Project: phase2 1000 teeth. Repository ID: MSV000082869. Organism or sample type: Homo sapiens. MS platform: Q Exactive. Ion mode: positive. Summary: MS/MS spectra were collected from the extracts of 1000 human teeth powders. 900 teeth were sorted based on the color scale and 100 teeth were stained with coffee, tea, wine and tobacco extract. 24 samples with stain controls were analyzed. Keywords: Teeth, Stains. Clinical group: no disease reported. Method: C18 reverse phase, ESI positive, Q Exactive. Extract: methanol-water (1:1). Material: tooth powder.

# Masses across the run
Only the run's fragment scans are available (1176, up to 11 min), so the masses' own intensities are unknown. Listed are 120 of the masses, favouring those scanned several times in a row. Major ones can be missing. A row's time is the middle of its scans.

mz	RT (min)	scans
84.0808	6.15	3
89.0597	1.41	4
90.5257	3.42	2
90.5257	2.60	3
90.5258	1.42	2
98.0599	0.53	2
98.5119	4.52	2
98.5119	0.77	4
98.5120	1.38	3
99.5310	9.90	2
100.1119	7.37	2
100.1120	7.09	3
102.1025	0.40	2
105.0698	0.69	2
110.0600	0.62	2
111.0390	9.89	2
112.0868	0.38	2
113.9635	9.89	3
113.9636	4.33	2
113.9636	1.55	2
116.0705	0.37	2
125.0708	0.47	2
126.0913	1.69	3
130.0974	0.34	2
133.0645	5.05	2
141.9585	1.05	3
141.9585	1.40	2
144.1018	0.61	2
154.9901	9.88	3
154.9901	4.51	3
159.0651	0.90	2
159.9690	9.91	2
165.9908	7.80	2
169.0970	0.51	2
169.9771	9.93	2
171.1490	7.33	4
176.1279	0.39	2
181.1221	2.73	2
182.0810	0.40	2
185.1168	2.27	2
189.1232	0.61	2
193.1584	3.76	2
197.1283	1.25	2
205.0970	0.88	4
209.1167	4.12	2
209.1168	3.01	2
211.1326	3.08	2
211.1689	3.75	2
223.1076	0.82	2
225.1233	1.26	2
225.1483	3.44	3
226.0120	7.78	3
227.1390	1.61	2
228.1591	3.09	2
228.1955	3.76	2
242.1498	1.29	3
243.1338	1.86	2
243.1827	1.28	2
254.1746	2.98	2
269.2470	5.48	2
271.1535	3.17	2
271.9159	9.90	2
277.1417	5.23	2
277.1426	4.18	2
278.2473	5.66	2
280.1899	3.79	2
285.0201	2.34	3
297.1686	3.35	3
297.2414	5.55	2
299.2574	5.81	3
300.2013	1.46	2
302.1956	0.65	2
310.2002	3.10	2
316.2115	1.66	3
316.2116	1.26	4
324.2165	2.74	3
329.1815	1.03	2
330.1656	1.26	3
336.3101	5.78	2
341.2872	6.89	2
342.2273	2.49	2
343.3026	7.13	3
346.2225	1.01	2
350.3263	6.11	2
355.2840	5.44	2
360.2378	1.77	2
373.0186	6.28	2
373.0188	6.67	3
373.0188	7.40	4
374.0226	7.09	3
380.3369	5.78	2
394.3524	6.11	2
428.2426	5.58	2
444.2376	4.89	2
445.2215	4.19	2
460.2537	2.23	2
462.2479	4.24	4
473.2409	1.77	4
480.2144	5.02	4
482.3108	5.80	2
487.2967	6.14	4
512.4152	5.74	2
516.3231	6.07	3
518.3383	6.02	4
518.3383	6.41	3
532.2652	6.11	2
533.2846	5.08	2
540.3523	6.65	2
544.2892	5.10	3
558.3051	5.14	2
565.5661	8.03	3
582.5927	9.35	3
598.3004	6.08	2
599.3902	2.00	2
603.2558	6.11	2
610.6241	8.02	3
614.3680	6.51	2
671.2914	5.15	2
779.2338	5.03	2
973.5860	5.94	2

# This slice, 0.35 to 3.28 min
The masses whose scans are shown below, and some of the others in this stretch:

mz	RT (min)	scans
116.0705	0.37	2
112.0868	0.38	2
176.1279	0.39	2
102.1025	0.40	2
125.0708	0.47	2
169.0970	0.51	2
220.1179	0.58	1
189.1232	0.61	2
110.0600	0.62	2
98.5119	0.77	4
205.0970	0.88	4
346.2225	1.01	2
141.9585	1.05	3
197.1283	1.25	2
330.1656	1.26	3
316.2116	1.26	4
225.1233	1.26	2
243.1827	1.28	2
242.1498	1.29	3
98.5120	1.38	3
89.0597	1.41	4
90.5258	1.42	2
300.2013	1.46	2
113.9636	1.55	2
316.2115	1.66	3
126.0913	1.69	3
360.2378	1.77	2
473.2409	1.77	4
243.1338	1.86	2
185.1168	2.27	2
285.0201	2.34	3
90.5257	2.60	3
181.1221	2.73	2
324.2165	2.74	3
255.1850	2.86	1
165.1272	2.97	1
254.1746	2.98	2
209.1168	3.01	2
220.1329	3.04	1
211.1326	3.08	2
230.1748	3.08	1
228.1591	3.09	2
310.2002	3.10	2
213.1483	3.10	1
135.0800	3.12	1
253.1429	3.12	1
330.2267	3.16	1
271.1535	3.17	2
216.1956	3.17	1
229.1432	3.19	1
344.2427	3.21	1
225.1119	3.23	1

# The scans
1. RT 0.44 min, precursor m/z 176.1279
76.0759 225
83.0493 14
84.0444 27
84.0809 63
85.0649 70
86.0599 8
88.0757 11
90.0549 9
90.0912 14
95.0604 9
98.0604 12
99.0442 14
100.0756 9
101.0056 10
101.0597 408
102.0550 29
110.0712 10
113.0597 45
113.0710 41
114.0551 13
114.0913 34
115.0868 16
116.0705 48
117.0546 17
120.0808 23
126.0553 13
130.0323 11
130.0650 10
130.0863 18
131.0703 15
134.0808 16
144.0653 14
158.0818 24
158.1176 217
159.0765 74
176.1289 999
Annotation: Likely formula C8H17NO3 ([M+H]+, ion C8H18NO3+).
Peaks:
m/z 76.0759 C3H10NO+
m/z 84.0444 C4H6NO+
m/z 84.0809 C5H10N+
m/z 85.0649 C5H9O+
m/z 101.0597 C5H9O2+
m/z 102.0550 C4H8NO2+
m/z 113.0597 C6H9O2+
m/z 114.0913 C6H12NO+
m/z 116.0705 C5H10NO2+
m/z 117.0546 C5H9O3+
m/z 130.0863 C6H12NO2+
m/z 158.1176 C8H16NO2+
m/z 176.1289 C8H18NO3+ (precursor)

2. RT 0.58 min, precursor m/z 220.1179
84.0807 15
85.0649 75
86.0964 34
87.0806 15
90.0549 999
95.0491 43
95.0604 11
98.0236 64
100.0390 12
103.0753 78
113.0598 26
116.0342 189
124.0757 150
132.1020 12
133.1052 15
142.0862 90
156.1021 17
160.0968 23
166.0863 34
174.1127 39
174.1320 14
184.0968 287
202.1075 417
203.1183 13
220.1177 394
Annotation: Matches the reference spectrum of pantothenic acid. Formula C9H17NO5, ion [M+H]+, structure CC(C)(CO)C(O)C(=O)NCCC(=O)O. Compound class: Organic oxygen compounds / Organooxygen compounds.
Peaks:
m/z 85.0649 C5H9O+
m/z 86.0964 C5H12N+
m/z 87.0806 C5H11O+
m/z 90.0549 C3H8NO2+
m/z 95.0491 C6H7O+
m/z 98.0236 C4H4NO2+
m/z 100.0390 C4H6NO2+
m/z 103.0753 C5H11O2+
m/z 113.0598 C6H9O2+
m/z 116.0342 C4H6NO3+
m/z 124.0757 C7H10NO+
m/z 142.0862 C7H12NO2+
m/z 156.1021 C8H14NO2+
m/z 160.0968 C7H14NO3+
m/z 166.0863 C9H12NO2+
m/z 174.1127 C8H16NO3+
m/z 184.0968 C9H14NO3+
m/z 202.1075 C9H16NO4+
m/z 220.1177 C9H18NO5+ (precursor)

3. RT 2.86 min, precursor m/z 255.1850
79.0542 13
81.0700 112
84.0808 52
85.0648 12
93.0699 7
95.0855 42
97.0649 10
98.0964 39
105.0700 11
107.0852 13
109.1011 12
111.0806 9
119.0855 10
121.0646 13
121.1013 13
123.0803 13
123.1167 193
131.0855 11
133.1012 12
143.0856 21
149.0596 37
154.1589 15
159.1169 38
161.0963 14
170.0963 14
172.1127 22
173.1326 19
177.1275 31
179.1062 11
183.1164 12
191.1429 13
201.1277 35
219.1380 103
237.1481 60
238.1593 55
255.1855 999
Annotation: Composition C17H23N2+; not identified further.
Peaks:
m/z 79.0542 C6H7+
m/z 81.0700 C6H9+
m/z 84.0808 C5H10N+
m/z 95.0855 C7H11+
m/z 98.0964 C6H12N+
m/z 105.0700 C8H9+
m/z 107.0852 C8H11+
m/z 109.1011 C8H13+
m/z 119.0855 C9H11+
m/z 121.1013 C9H13+
m/z 123.1167 C9H15+
m/z 131.0855 C10H11+
m/z 133.1012 C10H13+
m/z 143.0856 C11H11+
m/z 159.1169 C12H15+
m/z 170.0963 C12H12N+
m/z 172.1127 C12H14N+
m/z 173.1326 C13H17+
m/z 183.1164 C14H15+
m/z 238.1593 C17H20N+
m/z 255.1855 C17H23N2+ (precursor)

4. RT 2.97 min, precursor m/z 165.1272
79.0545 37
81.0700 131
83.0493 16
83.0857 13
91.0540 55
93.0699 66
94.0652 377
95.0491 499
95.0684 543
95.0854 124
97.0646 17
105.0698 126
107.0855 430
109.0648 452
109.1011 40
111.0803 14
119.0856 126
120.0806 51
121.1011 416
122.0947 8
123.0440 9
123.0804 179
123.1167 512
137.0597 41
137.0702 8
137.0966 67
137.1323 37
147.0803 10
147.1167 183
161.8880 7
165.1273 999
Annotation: Composition C11H17O+; not identified further.
Peaks:
m/z 79.0545 C6H7+
m/z 81.0700 C6H9+
m/z 91.0540 C7H7+
m/z 93.0699 C7H9+
m/z 95.0491 C6H7O+
m/z 95.0854 C7H11+
m/z 105.0698 C8H9+
m/z 107.0855 C8H11+
m/z 109.0648 C7H9O+
m/z 109.1011 C8H13+
m/z 119.0856 C9H11+
m/z 121.1011 C9H13+
m/z 123.0804 C8H11O+
m/z 123.1167 C9H15+
m/z 137.0966 C9H13O+
m/z 137.1323 C10H17+
m/z 147.1167 C11H15+
m/z 165.1273 C11H17O+ (precursor)

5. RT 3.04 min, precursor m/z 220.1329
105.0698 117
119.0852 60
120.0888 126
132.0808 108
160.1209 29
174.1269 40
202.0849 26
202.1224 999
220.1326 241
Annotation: Likely formula C13H17NO2 ([M+H]+, ion C13H18NO2+).
Peaks:
m/z 105.0698 C8H9+
m/z 119.0852 C9H11+
m/z 132.0808 C9H10N+
m/z 174.1269 C12H16N+
m/z 202.1224 C13H16NO+
m/z 220.1326 C13H18NO2+ (precursor)
Candidates for C13H17NO2 [M+H]+, with the chance of each:
N-[4-(2-methylpropyl)phenyl]-2-oxopropanamide, CC(=O)C(=O)Nc1ccc(CC(C)C)cc1: 0.14
not listed: 0.86

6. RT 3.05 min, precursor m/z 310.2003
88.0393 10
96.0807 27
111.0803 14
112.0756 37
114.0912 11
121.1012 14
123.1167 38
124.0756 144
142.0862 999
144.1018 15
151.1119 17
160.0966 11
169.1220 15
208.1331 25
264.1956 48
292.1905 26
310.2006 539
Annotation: Composition C17H28NO4+; not identified further.
Peaks:
m/z 124.0756 C7H10NO+
m/z 142.0862 C7H12NO2+
m/z 264.1956 C16H26NO2+
m/z 310.2006 C17H28NO4+ (precursor)

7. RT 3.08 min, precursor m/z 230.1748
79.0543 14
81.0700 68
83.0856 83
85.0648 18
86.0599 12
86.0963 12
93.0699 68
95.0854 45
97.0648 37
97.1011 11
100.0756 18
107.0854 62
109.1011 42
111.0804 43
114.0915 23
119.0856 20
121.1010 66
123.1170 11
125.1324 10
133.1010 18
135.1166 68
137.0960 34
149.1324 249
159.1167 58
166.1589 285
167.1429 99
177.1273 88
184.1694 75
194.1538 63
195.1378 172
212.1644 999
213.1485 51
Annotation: Likely formula C12H23NO3 ([M+H]+, ion C12H24NO3+). Likely class: Fatty Acyls.
Peaks:
m/z 81.0700 C6H9+
m/z 83.0856 C6H11+
m/z 93.0699 C7H9+
m/z 95.0854 C7H11+
m/z 107.0854 C8H11+
m/z 109.1011 C8H13+
m/z 111.0804 C7H11O+
m/z 121.1010 C9H13+
m/z 135.1166 C10H15+
m/z 149.1324 C11H17+
m/z 159.1167 C12H15+
m/z 166.1589 C11H20N+
m/z 167.1429 C11H19O+
m/z 177.1273 C12H17O+
m/z 184.1694 C11H22NO+
m/z 194.1538 C12H20NO+
m/z 195.1378 C12H19O2+
m/z 212.1644 C12H22NO2+
m/z 213.1485 C12H21O3+
Candidates for C12H23NO3 [M+H]+, with the chance of each:
12-amino-12-oxododecanoic acid, NC(=O)CCCCCCCCCCC(=O)O (in silico): 0.21
not listed: 0.79

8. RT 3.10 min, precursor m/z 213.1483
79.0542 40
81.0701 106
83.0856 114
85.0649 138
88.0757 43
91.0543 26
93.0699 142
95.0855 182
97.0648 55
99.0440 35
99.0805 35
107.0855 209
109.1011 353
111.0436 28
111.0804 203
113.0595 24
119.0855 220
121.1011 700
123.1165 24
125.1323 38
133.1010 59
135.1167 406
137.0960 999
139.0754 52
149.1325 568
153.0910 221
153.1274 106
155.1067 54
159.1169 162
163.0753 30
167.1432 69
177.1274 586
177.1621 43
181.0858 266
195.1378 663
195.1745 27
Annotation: Appears at about the same time as scan 7, and the two masses fit one molecule, C12H23NO3, as [M+H]+ there and [M+H-NH3]+ here. That would make the ion C12H21O3+.
Peaks:
m/z 81.0701 C6H9+
m/z 83.0856 C6H11+
m/z 85.0649 C5H9O+
m/z 93.0699 C7H9+
m/z 95.0855 C7H11+
m/z 97.0648 C6H9O+
m/z 107.0855 C8H11+
m/z 109.1011 C8H13+
m/z 111.0804 C7H11O+
m/z 119.0855 C9H11+
m/z 121.1011 C9H13+
m/z 133.1010 C10H13+
m/z 135.1167 C10H15+
m/z 137.0960 C9H13O+
m/z 139.0754 C8H11O2+
m/z 149.1325 C11H17+
m/z 153.0910 C9H13O2+
m/z 153.1274 C10H17O+
m/z 155.1067 C9H15O2+
m/z 159.1169 C12H15+
m/z 167.1432 C11H19O+
m/z 177.1274 C12H17O+
m/z 195.1378 C12H19O2+

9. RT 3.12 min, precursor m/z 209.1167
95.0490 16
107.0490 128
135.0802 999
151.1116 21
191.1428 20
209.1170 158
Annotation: Composition C12H17O3+; not identified further.
Peaks:
m/z 107.0490 C7H7O+
m/z 135.0802 C9H11O+
m/z 209.1170 C12H17O3+ (precursor)

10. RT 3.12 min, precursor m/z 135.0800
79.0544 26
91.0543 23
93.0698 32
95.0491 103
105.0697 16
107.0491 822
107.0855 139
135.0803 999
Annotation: Composition C9H11O+; not identified further.
Peaks:
m/z 95.0491 C6H7O+
m/z 107.0491 C7H7O+
m/z 107.0855 C8H11+
m/z 135.0803 C9H11O+ (precursor)

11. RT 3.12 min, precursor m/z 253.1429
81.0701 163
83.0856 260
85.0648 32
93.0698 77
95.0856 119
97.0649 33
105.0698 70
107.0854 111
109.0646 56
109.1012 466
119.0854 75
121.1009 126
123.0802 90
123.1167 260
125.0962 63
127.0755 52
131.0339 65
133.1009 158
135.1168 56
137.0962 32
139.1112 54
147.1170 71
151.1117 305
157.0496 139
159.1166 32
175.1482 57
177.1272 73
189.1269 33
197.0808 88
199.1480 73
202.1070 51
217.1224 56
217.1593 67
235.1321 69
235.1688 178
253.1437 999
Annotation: Composition C14H21O4+; not identified further.
Peaks:
m/z 81.0701 C6H9+
m/z 83.0856 C6H11+
m/z 85.0648 C5H9O+
m/z 93.0698 C7H9+
m/z 95.0856 C7H11+
m/z 97.0649 C6H9O+
m/z 105.0698 C8H9+
m/z 107.0854 C8H11+
m/z 109.0646 C7H9O+
m/z 109.1012 C8H13+
m/z 119.0854 C9H11+
m/z 121.1009 C9H13+
m/z 123.0802 C8H11O+
m/z 123.1167 C9H15+
m/z 125.0962 C8H13O+
m/z 127.0755 C7H11O2+
m/z 131.0339 C5H7O4+
m/z 133.1009 C10H13+
m/z 135.1168 C10H15+
m/z 137.0962 C9H13O+
m/z 139.1112 C9H15O+
m/z 147.1170 C11H15+
m/z 151.1117 C10H15O+
m/z 157.0496 C7H9O4+
m/z 159.1166 C12H15+
m/z 175.1482 C13H19+
m/z 177.1272 C12H17O+
m/z 189.1269 C13H17O+
m/z 197.0808 C10H13O4+
m/z 217.1224 C14H17O2+
m/z 235.1321 C14H19O3+
m/z 253.1437 C14H21O4+ (precursor)

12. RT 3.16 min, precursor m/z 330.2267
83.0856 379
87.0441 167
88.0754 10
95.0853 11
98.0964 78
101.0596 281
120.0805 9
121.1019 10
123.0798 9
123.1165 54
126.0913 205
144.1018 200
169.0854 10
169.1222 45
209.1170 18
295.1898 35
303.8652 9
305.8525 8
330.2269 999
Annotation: Best ion formula, uncertain: C17H32NO5+.
Peaks:
m/z 83.0856 C6H11+
m/z 87.0441 C4H7O2+
m/z 98.0964 C6H12N+
m/z 101.0596 C5H9O2+
m/z 123.1165 C9H15+
m/z 126.0913 C7H12NO+
m/z 144.1018 C7H14NO2+
m/z 169.1222 C10H17O2+
m/z 295.1898 C17H27O4+
m/z 330.2269 C17H32NO5+ (precursor)

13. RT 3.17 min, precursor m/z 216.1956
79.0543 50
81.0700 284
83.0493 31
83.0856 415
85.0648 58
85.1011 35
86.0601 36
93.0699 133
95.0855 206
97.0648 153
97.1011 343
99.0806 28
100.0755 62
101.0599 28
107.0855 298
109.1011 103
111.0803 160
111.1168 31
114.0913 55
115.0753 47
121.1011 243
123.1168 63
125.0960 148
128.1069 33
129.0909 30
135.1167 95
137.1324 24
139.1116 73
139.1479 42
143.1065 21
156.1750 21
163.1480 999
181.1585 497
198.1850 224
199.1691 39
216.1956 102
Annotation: Composition C12H26NO2+; not identified further.
Peaks:
m/z 79.0543 C6H7+
m/z 81.0700 C6H9+
m/z 83.0856 C6H11+
m/z 85.0648 C5H9O+
m/z 93.0699 C7H9+
m/z 95.0855 C7H11+
m/z 97.0648 C6H9O+
m/z 97.1011 C7H13+
m/z 100.0755 C5H10NO+
m/z 107.0855 C8H11+
m/z 109.1011 C8H13+
m/z 111.0803 C7H11O+
m/z 114.0913 C6H12NO+
m/z 115.0753 C6H11O2+
m/z 121.1011 C9H13+
m/z 123.1168 C9H15+
m/z 135.1167 C10H15+
m/z 139.1116 C9H15O+
m/z 139.1479 C10H19+
m/z 163.1480 C12H19+
m/z 181.1585 C12H21O+
m/z 198.1850 C12H24NO+
m/z 216.1956 C12H26NO2+ (precursor)

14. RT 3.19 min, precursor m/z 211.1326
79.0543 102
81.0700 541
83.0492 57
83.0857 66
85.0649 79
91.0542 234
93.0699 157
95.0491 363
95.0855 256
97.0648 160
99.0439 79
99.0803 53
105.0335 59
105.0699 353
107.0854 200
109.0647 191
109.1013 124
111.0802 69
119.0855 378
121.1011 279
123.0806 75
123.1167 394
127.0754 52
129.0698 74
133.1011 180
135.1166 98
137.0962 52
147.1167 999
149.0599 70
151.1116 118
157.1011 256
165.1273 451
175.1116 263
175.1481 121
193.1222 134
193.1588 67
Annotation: Composition C12H19O3+; not identified further.
Peaks:
m/z 79.0543 C6H7+
m/z 81.0700 C6H9+
m/z 83.0492 C5H7O+
m/z 83.0857 C6H11+
m/z 85.0649 C5H9O+
m/z 91.0542 C7H7+
m/z 93.0699 C7H9+
m/z 95.0491 C6H7O+
m/z 95.0855 C7H11+
m/z 97.0648 C6H9O+
m/z 99.0439 C5H7O2+
m/z 99.0803 C6H11O+
m/z 105.0335 C7H5O+
m/z 105.0699 C8H9+
m/z 107.0854 C8H11+
m/z 109.0647 C7H9O+
m/z 109.1013 C8H13+
m/z 111.0802 C7H11O+
m/z 119.0855 C9H11+
m/z 121.1011 C9H13+
m/z 123.0806 C8H11O+
m/z 123.1167 C9H15+
m/z 127.0754 C7H11O2+
m/z 129.0698 C10H9+
m/z 133.1011 C10H13+
m/z 135.1166 C10H15+
m/z 137.0962 C9H13O+
m/z 147.1167 C11H15+
m/z 149.0599 C9H9O2+
m/z 151.1116 C10H15O+
m/z 157.1011 C12H13+
m/z 165.1273 C11H17O+
m/z 175.1116 C12H15O+
m/z 193.1222 C12H17O2+

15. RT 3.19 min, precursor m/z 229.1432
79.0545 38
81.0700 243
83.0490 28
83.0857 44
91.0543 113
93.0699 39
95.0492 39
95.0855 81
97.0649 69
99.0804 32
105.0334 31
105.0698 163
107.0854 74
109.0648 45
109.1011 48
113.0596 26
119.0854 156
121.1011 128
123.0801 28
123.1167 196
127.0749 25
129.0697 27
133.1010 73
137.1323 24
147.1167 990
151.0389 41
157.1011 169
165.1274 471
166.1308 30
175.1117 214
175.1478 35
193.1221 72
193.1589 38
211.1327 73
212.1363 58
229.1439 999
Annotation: Level 3: C12H20O4 | [M+H]+ | FA 12:2;O2 or isomer. Only the carbons, unsaturation and extra oxygens of the chain are known. (fatty acid).
Peaks:
m/z 79.0545 C6H7+
m/z 81.0700 C6H9+
m/z 83.0490 C5H7O+
m/z 83.0857 C6H11+
m/z 91.0543 C7H7+
m/z 93.0699 C7H9+
m/z 95.0492 C6H7O+
m/z 95.0855 C7H11+
m/z 97.0649 C6H9O+
m/z 99.0804 C6H11O+
m/z 105.0698 C8H9+
m/z 107.0854 C8H11+
m/z 109.0648 C7H9O+
m/z 109.1011 C8H13+
m/z 113.0596 C6H9O2+
m/z 119.0854 C9H11+
m/z 121.1011 C9H13+
m/z 123.0801 C8H11O+
m/z 123.1167 C9H15+
m/z 127.0749 C7H11O2+
m/z 129.0697 C10H9+
m/z 133.1010 C10H13+
m/z 137.1323 C10H17+
m/z 147.1167 C11H15+
m/z 157.1011 C12H13+
m/z 165.1274 C11H17O+
m/z 175.1117 C12H15O+
m/z 193.1221 C12H17O2+
m/z 229.1439 C12H21O4+ (precursor)

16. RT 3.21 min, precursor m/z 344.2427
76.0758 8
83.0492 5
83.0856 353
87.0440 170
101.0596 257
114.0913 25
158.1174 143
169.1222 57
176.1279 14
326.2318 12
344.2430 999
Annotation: Composition C18H34NO5+; not identified further. Likely class: Fatty Acyls.
Peaks:
m/z 83.0856 C6H11+
m/z 87.0440 C4H7O2+
m/z 101.0596 C5H9O2+
m/z 114.0913 C6H12NO+
m/z 158.1174 C8H16NO2+
m/z 169.1222 C10H17O2+
m/z 344.2430 C18H34NO5+ (precursor)

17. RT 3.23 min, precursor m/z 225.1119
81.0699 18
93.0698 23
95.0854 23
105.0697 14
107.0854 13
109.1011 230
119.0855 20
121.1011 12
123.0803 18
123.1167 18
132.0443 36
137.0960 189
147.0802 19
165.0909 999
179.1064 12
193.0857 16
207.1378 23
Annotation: Composition C12H17O4+; not identified further.
Peaks:
m/z 109.1011 C8H13+
m/z 137.0960 C9H13O+
m/z 165.0909 C10H13O2+

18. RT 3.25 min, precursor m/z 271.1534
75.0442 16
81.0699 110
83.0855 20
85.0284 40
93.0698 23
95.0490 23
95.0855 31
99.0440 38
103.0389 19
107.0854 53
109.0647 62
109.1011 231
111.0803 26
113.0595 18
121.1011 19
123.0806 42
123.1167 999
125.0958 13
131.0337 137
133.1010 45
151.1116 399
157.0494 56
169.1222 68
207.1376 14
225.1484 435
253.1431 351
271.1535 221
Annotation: Composition C14H23O5+; not identified further.
Peaks:
m/z 81.0699 C6H9+
m/z 107.0854 C8H11+
m/z 109.0647 C7H9O+
m/z 109.1011 C8H13+
m/z 123.0806 C8H11O+
m/z 123.1167 C9H15+
m/z 131.0337 C5H7O4+
m/z 133.1010 C10H13+
m/z 151.1116 C10H15O+
m/z 157.0494 C7H9O4+
m/z 169.1222 C10H17O2+
m/z 225.1484 C13H21O3+
m/z 253.1431 C14H21O4+
m/z 271.1535 C14H23O5+ (precursor)

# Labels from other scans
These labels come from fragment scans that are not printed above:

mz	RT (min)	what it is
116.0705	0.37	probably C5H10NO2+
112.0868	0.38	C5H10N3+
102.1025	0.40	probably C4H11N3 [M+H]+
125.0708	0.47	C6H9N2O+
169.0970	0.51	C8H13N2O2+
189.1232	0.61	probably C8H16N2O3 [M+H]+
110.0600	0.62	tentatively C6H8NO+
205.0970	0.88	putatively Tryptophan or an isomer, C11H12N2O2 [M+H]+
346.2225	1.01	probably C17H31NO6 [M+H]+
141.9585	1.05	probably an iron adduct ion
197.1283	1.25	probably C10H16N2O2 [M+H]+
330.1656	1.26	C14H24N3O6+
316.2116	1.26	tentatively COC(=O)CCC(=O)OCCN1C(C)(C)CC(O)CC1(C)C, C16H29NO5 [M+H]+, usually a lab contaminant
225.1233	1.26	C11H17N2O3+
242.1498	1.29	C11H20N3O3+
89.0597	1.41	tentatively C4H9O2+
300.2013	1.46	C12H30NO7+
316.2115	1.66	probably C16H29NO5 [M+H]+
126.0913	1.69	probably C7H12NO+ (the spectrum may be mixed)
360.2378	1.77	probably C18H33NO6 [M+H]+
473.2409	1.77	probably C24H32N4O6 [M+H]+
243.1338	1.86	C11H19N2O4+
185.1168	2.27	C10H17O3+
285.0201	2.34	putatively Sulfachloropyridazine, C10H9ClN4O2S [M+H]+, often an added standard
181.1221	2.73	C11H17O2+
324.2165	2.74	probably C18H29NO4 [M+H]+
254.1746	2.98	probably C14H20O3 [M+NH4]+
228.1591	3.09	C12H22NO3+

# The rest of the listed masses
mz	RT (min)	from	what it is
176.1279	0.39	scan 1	probably C8H17NO3 [M+H]+
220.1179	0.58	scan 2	putatively pantothenic acid, C9H17NO5 [M+H]+
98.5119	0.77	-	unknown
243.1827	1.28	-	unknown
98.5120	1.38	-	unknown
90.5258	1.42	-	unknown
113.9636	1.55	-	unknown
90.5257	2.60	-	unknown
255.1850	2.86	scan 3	C17H23N2+
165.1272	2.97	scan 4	C11H17O+
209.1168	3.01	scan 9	C12H17O3+
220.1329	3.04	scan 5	probably C13H17NO2 [M+H]+
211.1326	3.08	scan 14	C12H19O3+
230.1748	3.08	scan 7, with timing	probably [M+NH4]+ of the molecule that gives 213.1483 (C12H20O3)
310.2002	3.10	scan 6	C17H28NO4+
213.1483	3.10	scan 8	probably C12H20O3 [M+H]+
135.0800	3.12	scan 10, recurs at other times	C9H11O+ (perhaps background, or a peak's tail)
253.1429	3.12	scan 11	C14H21O4+
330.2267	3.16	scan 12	tentatively C17H32NO5+
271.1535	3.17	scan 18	C14H23O5+
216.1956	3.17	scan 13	C12H26NO2+
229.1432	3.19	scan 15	tentatively FA 12:2;O2 or an isomer, C12H20O4 [M+H]+
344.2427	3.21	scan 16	C18H34NO5+
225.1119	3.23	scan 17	C12H17O4+

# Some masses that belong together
- At 3.10 min, 2 masses probably come from one molecule, C12H20O3: 213.1483 [M+H]+ and 230.1748 [M+NH4]+.